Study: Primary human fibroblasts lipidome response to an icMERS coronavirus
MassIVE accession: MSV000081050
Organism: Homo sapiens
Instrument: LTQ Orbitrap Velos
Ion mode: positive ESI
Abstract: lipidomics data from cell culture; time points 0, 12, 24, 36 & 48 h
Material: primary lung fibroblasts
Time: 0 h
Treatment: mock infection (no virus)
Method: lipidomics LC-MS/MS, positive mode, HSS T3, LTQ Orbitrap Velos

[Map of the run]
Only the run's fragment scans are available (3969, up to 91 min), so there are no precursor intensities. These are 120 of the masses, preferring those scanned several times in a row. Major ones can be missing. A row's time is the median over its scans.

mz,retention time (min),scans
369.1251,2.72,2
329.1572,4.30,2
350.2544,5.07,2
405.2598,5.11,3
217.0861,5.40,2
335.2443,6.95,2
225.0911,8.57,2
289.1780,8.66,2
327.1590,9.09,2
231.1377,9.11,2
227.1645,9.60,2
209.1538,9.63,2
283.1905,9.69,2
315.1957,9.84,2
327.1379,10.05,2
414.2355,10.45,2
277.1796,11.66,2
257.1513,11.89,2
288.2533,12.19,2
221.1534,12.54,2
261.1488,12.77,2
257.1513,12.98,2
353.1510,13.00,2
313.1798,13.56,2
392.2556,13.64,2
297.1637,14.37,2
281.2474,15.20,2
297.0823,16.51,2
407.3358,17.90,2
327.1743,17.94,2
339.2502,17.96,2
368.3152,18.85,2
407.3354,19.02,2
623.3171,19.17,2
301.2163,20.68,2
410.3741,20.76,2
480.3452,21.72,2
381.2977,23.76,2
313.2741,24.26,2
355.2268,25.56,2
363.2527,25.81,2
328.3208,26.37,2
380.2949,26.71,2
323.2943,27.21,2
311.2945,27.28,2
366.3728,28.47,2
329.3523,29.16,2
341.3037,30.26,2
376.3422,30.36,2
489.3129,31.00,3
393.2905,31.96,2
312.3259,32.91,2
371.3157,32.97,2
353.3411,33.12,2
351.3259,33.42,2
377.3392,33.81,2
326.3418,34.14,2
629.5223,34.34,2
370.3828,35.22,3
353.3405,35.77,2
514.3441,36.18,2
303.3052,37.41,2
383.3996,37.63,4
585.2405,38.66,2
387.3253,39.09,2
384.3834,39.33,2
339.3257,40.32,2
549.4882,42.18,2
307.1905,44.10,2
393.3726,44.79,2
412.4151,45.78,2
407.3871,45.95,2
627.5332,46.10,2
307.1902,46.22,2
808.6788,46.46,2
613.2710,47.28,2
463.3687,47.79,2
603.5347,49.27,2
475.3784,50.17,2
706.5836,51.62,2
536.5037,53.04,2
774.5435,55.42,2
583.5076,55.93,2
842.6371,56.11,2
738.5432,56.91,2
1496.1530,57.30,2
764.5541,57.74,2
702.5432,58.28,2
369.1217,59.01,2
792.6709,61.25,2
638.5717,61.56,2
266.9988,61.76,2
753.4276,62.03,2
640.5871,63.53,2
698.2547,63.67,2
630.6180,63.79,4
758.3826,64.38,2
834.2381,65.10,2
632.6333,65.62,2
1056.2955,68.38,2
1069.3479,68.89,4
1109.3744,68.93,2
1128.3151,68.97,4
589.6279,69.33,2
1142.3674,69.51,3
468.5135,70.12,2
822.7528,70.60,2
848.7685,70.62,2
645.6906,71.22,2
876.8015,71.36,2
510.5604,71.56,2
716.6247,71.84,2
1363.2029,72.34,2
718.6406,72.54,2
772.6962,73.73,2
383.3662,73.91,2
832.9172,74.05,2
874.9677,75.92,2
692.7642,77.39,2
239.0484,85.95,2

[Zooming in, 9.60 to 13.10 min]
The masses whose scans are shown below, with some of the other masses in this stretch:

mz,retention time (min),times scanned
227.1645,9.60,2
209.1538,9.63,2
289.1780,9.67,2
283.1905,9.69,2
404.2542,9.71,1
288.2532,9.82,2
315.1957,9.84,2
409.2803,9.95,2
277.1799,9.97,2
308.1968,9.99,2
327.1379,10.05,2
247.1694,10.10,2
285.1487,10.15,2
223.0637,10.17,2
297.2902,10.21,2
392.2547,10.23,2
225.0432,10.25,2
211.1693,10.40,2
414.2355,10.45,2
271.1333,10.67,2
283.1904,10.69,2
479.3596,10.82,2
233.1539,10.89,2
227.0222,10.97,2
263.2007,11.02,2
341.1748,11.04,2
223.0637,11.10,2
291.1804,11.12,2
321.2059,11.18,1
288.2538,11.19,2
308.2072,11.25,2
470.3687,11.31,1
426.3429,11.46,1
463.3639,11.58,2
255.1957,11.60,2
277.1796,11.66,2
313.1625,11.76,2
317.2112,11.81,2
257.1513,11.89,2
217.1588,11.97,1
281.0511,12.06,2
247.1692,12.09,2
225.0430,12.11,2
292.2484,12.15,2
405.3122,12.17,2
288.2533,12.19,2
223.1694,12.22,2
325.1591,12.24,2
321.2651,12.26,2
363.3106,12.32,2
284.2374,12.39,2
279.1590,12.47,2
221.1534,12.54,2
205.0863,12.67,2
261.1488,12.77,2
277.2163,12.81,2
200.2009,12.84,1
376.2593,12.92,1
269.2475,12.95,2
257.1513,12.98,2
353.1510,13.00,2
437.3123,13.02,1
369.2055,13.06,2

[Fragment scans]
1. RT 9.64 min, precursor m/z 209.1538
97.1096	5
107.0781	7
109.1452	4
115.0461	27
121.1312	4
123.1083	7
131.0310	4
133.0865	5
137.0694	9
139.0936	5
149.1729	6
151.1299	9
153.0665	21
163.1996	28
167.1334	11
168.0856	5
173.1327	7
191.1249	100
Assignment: The ion is C13H21O2+. This scan alone may not settle the call. Much of the strong signal is not assigned to this ion.

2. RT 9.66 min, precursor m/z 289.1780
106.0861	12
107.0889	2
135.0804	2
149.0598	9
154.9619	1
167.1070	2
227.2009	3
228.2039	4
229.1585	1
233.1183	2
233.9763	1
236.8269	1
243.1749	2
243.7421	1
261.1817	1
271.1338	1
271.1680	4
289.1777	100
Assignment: Neutral losses: H2O to 271.1680. Low-mass fragments fit 167.1070 C10H15O2+, 135.0804 C9H11O+.

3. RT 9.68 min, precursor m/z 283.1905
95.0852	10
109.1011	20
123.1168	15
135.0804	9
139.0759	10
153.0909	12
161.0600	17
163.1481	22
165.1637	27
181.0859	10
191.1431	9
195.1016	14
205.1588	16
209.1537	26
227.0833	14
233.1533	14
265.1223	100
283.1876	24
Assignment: Ion C16H27O4+, likely [M+H]+ of C16H26O4; structure open. Estimated probability 0.83.
Assigned peaks: 95.0852: C7H11+; 109.1011: C8H13+; 123.1168: C9H15+; 135.0804: C9H11O+; 139.0759: C8H11O2+; 153.0909: C9H13O2+; 163.1481: C12H19+; 165.1637: C12H21+; 181.0859: C10H13O3+; 191.1431: C13H19O+; 195.1016: C11H15O3+; 205.1588: C14H21O+; 209.1537: C13H21O2+; 233.1533: C15H21O2+; 283.1876: precursor

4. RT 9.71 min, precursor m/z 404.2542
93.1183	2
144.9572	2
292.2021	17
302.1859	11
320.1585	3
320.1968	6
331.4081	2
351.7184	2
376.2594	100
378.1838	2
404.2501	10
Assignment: Best ion formula, uncertain: C22H34N3O4+. Estimated probability 0.83.
Assigned peaks: 292.2021: C16H26N3O2+; 302.1859: C17H24N3O2+; 320.1968: C17H26N3O3+; 376.2594: C21H34N3O3+; 404.2501: precursor

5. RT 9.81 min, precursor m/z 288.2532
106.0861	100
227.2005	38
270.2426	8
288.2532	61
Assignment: Tentatively Lauryl diethanolamide, CCCCCCCCCCCC(=O)N(CCO)CCO or a related isomer (C16H33NO3, [M+H]+). Estimated probability 0.67.
Assigned peaks: 106.0861: C4H12NO2+; 227.2005: C14H27O2+; 270.2426: C16H32NO2+; 288.2532: precursor

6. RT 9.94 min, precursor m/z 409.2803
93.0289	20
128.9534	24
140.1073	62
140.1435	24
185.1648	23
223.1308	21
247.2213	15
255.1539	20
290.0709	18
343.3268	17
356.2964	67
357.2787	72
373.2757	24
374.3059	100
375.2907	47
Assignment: Best ion formula, uncertain: C21H37N4O4+. This ion alone may not settle the call.

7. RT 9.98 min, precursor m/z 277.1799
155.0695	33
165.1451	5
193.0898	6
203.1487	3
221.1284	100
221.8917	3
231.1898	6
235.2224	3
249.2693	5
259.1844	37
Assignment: The ion is C17H25O3+. This scan alone may not settle the call. Much of the strong signal is not assigned to this ion.

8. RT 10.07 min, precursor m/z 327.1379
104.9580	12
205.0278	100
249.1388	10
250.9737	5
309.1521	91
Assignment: Best ion formula, uncertain: C23H19O2+. This scan alone may not settle the call. Much of the strong signal is not assigned to this ion.

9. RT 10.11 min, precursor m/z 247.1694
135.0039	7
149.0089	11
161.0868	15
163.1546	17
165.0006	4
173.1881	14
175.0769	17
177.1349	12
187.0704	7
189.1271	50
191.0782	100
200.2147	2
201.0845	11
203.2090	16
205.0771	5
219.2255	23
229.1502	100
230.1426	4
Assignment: The ion is C16H23O2+. This scan alone may not settle the call. Much of the strong signal is not assigned to this ion.

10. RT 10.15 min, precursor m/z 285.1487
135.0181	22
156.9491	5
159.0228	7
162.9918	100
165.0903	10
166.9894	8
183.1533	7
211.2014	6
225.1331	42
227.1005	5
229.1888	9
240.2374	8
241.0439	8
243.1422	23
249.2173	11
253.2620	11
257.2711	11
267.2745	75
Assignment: The ion is C18H21O3+. This scan alone may not settle the call. Much of the strong signal is not assigned to this ion.

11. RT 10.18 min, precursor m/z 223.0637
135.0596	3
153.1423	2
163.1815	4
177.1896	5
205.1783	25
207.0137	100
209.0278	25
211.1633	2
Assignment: Reads as siloxane background ion. This scan alone may not settle the call. Estimated probability 0.93.

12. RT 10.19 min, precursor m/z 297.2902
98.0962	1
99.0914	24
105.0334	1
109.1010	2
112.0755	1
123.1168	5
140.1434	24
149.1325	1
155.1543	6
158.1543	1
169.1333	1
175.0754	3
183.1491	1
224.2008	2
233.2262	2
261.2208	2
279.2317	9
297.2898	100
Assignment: Ion C18H37N2O+, likely [M+H]+ of C18H36N2O; structure open. Estimated probability 0.86.
Chance of each structure for C18H36N2O [M+H]+: N-(2,2,6,6-tetramethylpiperidin-4-yl)nonanamide, CCCCCCCCC(=O)NC1CC(C)(C)NC(C)(C)C1 16%; CC1(C)CC(OC2CC(C)(C)NC(C)(C)C2)CC(C)(C)N1 14%; CC1(C)CCCC(C)(C)N1N1C(C)(C)CC(O)CC1(C)C 10%; not listed 60%
Assigned peaks: 98.0962: C6H12N+; 99.0914: C5H11N2+; 109.1010: C8H13+; 123.1168: C9H15+; 140.1434: C9H18N+; 149.1325: C11H17+; 155.1543: C9H19N2+; 158.1543: C9H20NO+; 183.1491: C10H19N2O+; 224.2008: C14H26NO+; 233.2262: C17H29+; 297.2898: precursor

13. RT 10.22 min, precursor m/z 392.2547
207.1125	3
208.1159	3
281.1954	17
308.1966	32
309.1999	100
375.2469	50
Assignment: The ion is C21H34N3O4+. This scan alone may not settle the call. Much of the strong signal is not assigned to this ion.

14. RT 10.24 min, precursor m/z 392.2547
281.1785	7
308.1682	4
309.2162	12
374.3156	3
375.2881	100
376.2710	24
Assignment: The ion is C21H34N3O4+. This scan alone may not settle the call. Much of the strong signal is not assigned to this ion.

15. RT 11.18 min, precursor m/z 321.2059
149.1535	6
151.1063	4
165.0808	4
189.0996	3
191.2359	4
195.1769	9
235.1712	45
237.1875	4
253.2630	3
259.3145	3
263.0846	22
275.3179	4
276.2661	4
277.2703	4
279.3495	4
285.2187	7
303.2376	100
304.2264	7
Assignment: The ion is C19H29O4+. This scan alone may not settle the call. Much of the strong signal is not assigned to this ion.

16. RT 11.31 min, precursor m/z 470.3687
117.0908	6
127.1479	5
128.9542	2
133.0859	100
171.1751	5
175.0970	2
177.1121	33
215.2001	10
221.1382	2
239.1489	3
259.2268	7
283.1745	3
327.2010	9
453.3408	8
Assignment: [M+NH4]+ of C23H48O8; best candidate, uncertain: CCCCCCCCCOCCOCCOCCOCCOCCOCCOCCO. Estimated probability 0.54. Class: Organooxygen compounds.
Chance of each structure for C23H48O8 [M+NH4]+: CCCCCCCCCOCCOCCOCCOCCOCCOCCOCCO 54%; not listed 46%
Assigned peaks: 117.0908: C6H13O2+; 127.1479: C9H19+; 133.0859: C6H13O3+; 171.1751: C11H23O+; 177.1121: C8H17O4+; 215.2001: C13H27O2+; 327.2010: C14H31O8+; 453.3408: C23H49O8+

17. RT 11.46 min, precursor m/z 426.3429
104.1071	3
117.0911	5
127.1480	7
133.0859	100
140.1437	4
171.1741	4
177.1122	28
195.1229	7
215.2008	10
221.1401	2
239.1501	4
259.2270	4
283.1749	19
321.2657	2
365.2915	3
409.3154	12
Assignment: [M+NH4]+ of C21H44O7; best candidate, uncertain: CCCCCCCCCOCCOCCOCCOCCOCCOCCO. Estimated probability 0.53.
Chance of each structure for C21H44O7 [M+NH4]+: CCCCCCCCCOCCOCCOCCOCCOCCOCCO 53%; CC(C)CCCCCCOCCOCCOCCOCCOCCOCCO (in silico) 3%; not listed 44%
Assigned peaks: 117.0911: C6H13O2+; 127.1480: C9H19+; 133.0859: C6H13O3+; 171.1741: C11H23O+; 177.1122: C8H17O4+; 195.1229: C8H19O5+; 215.2008: C13H27O2+; 283.1749: C12H27O7+; 409.3154: C21H45O7+

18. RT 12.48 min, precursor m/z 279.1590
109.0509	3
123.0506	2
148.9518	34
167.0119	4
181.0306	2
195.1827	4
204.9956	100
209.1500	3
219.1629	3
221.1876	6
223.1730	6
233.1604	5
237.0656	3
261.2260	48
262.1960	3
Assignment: The ion is C16H23O4+. This scan alone may not settle the call. Much of the strong signal is not assigned to this ion.

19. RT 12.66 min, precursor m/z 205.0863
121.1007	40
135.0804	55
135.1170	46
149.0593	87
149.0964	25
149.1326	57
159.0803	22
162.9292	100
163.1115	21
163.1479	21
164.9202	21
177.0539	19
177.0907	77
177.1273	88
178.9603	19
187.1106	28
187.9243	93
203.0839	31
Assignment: Best ion formula, uncertain: C12H13O3+. This spectrum alone may not be enough to confirm it.

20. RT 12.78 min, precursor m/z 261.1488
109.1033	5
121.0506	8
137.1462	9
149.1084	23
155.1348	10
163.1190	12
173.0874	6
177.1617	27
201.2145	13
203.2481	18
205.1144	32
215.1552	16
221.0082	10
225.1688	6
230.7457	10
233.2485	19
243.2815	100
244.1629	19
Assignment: The ion is C16H21O3+. This scan alone may not settle the call. Much of the strong signal is not assigned to this ion.

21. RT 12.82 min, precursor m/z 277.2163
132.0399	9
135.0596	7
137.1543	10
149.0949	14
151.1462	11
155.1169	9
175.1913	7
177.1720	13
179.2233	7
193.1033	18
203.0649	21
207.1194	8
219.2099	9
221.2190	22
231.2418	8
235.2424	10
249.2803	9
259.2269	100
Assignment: The ion is C18H29O2+. This scan alone may not settle the call. Much of the strong signal is not assigned to this ion.

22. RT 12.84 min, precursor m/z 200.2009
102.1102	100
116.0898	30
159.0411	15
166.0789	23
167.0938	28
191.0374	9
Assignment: The ion is C12H26NO+. Much of the strong signal is not assigned to this ion.

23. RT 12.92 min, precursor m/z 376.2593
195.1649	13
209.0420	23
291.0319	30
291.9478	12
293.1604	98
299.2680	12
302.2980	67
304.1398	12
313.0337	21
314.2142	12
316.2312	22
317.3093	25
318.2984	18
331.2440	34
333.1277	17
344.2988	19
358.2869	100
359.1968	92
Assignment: The ion is C21H34N3O3+. This scan alone may not settle the call.

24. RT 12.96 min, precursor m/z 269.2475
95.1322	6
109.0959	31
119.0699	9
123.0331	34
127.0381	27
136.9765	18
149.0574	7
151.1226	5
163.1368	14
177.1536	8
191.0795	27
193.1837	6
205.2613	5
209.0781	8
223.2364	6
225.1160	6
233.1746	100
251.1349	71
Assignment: The ion is C17H33O2+. This scan alone may not settle the call. Much of the strong signal is not assigned to this ion.

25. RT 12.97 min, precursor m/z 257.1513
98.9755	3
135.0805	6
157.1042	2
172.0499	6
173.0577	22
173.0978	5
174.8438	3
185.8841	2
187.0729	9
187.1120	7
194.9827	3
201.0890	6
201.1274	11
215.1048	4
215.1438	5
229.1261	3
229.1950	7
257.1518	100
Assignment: Best ion formula, uncertain: C15H22NaO2+. Estimated probability 0.51.
Assigned peaks: 135.0805: C9H11O+; 172.0499: C9H9NaO2+•; 173.0577: C9H10NaO2+; 187.0729: C10H12NaO2+; 187.1120: C13H15O+; 201.0890: C11H14NaO2+; 201.1274: C14H17O+; 215.1048: C12H16NaO2+; 215.1438: C15H19O+; 257.1518: precursor

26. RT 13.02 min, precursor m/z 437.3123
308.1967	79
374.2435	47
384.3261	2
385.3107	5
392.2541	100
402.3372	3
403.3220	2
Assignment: Best ion formula, uncertain: C23H41N4O4+. Estimated probability 0.54.
Assigned peaks: 308.1967: C16H26N3O3+; 374.2435: C21H32N3O3+; 392.2541: C21H34N3O4+

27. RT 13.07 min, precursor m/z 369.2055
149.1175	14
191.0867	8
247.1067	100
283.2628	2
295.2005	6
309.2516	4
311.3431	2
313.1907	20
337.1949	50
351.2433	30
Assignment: The ion is C23H29O4+. This scan alone may not settle the call. Much of the strong signal is not assigned to this ion.

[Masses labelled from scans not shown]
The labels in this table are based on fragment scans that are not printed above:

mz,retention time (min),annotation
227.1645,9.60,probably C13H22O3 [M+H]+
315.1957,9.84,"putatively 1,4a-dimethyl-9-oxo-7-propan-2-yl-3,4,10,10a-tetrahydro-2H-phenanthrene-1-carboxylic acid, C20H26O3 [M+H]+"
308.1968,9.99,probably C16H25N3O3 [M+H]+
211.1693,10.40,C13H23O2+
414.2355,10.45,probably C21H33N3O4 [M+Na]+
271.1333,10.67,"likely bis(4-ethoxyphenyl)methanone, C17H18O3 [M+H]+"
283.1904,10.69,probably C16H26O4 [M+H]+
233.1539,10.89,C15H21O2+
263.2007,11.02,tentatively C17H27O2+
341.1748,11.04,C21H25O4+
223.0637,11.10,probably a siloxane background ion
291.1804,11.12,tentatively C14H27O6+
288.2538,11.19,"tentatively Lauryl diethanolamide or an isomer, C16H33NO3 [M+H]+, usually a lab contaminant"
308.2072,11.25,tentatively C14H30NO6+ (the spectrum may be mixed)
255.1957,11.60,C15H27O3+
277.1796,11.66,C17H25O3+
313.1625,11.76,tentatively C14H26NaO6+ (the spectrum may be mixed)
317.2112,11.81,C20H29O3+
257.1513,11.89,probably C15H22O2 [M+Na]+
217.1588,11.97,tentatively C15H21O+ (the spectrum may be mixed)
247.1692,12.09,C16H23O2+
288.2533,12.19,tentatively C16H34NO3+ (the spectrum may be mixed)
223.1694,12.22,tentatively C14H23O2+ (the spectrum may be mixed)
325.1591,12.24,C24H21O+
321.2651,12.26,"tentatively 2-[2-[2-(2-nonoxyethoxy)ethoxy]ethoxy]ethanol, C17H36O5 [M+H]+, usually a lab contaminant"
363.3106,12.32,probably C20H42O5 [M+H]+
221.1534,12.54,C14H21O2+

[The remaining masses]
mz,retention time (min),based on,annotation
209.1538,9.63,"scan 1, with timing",probably [M+H-H2O]+ of the molecule that gives 227.1645 (C13H22O3)
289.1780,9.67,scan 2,unassigned
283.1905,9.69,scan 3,probably C16H26O4 [M+H]+
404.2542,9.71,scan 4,tentatively C22H34N3O4+
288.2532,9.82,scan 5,"tentatively Lauryl diethanolamide or an isomer, C16H33NO3 [M+H]+, usually a lab contaminant"
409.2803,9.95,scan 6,tentatively C21H37N4O4+
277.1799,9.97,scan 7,probably C17H25O3+ (the spectrum may be mixed)
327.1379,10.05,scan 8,tentatively C23H19O2+ (the spectrum may be mixed)
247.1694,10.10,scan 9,probably C16H23O2+ (the spectrum may be mixed)
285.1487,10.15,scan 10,probably C18H21O3+ (the spectrum may be mixed)
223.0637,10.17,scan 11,probably a siloxane background ion
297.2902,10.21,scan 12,probably C18H36N2O [M+H]+
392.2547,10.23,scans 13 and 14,probably C21H34N3O4+ (the spectrum may be mixed)
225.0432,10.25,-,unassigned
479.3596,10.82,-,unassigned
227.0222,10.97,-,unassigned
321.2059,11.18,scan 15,probably C19H29O4+ (the spectrum may be mixed)
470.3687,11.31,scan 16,"tentatively CCCCCCCCCOCCOCCOCCOCCOCCOCCOCCO, C23H48O8 [M+NH4]+, usually a lab contaminant"
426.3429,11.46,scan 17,"tentatively CCCCCCCCCOCCOCCOCCOCCOCCOCCO, C21H44O7 [M+NH4]+, usually a lab contaminant"
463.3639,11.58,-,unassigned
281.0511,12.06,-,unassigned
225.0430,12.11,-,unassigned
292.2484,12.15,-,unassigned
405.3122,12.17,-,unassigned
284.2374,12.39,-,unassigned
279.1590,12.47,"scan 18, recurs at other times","probably C16H23O4+ (the spectrum may be mixed) (perhaps background, or a peak's tail)"
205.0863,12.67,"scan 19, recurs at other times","tentatively C12H13O3+ (perhaps background, or a peak's tail)"
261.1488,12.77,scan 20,probably C16H21O3+ (the spectrum may be mixed)
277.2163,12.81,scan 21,probably C18H29O2+ (the spectrum may be mixed)
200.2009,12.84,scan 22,probably C12H26NO+ (the spectrum may be mixed)
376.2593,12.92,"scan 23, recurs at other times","probably C21H34N3O3+ (perhaps background, or a peak's tail)"
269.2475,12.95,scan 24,probably C17H33O2+ (the spectrum may be mixed)
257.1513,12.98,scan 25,tentatively C15H22NaO2+
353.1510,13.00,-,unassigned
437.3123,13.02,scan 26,tentatively C23H41N4O4+
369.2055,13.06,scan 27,probably C23H29O4+ (the spectrum may be mixed)

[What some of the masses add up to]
- At 9.60 min, 2 masses probably come from one molecule, C13H22O3: 227.1645 [M+H]+ and 209.1538 [M+H-H2O]+.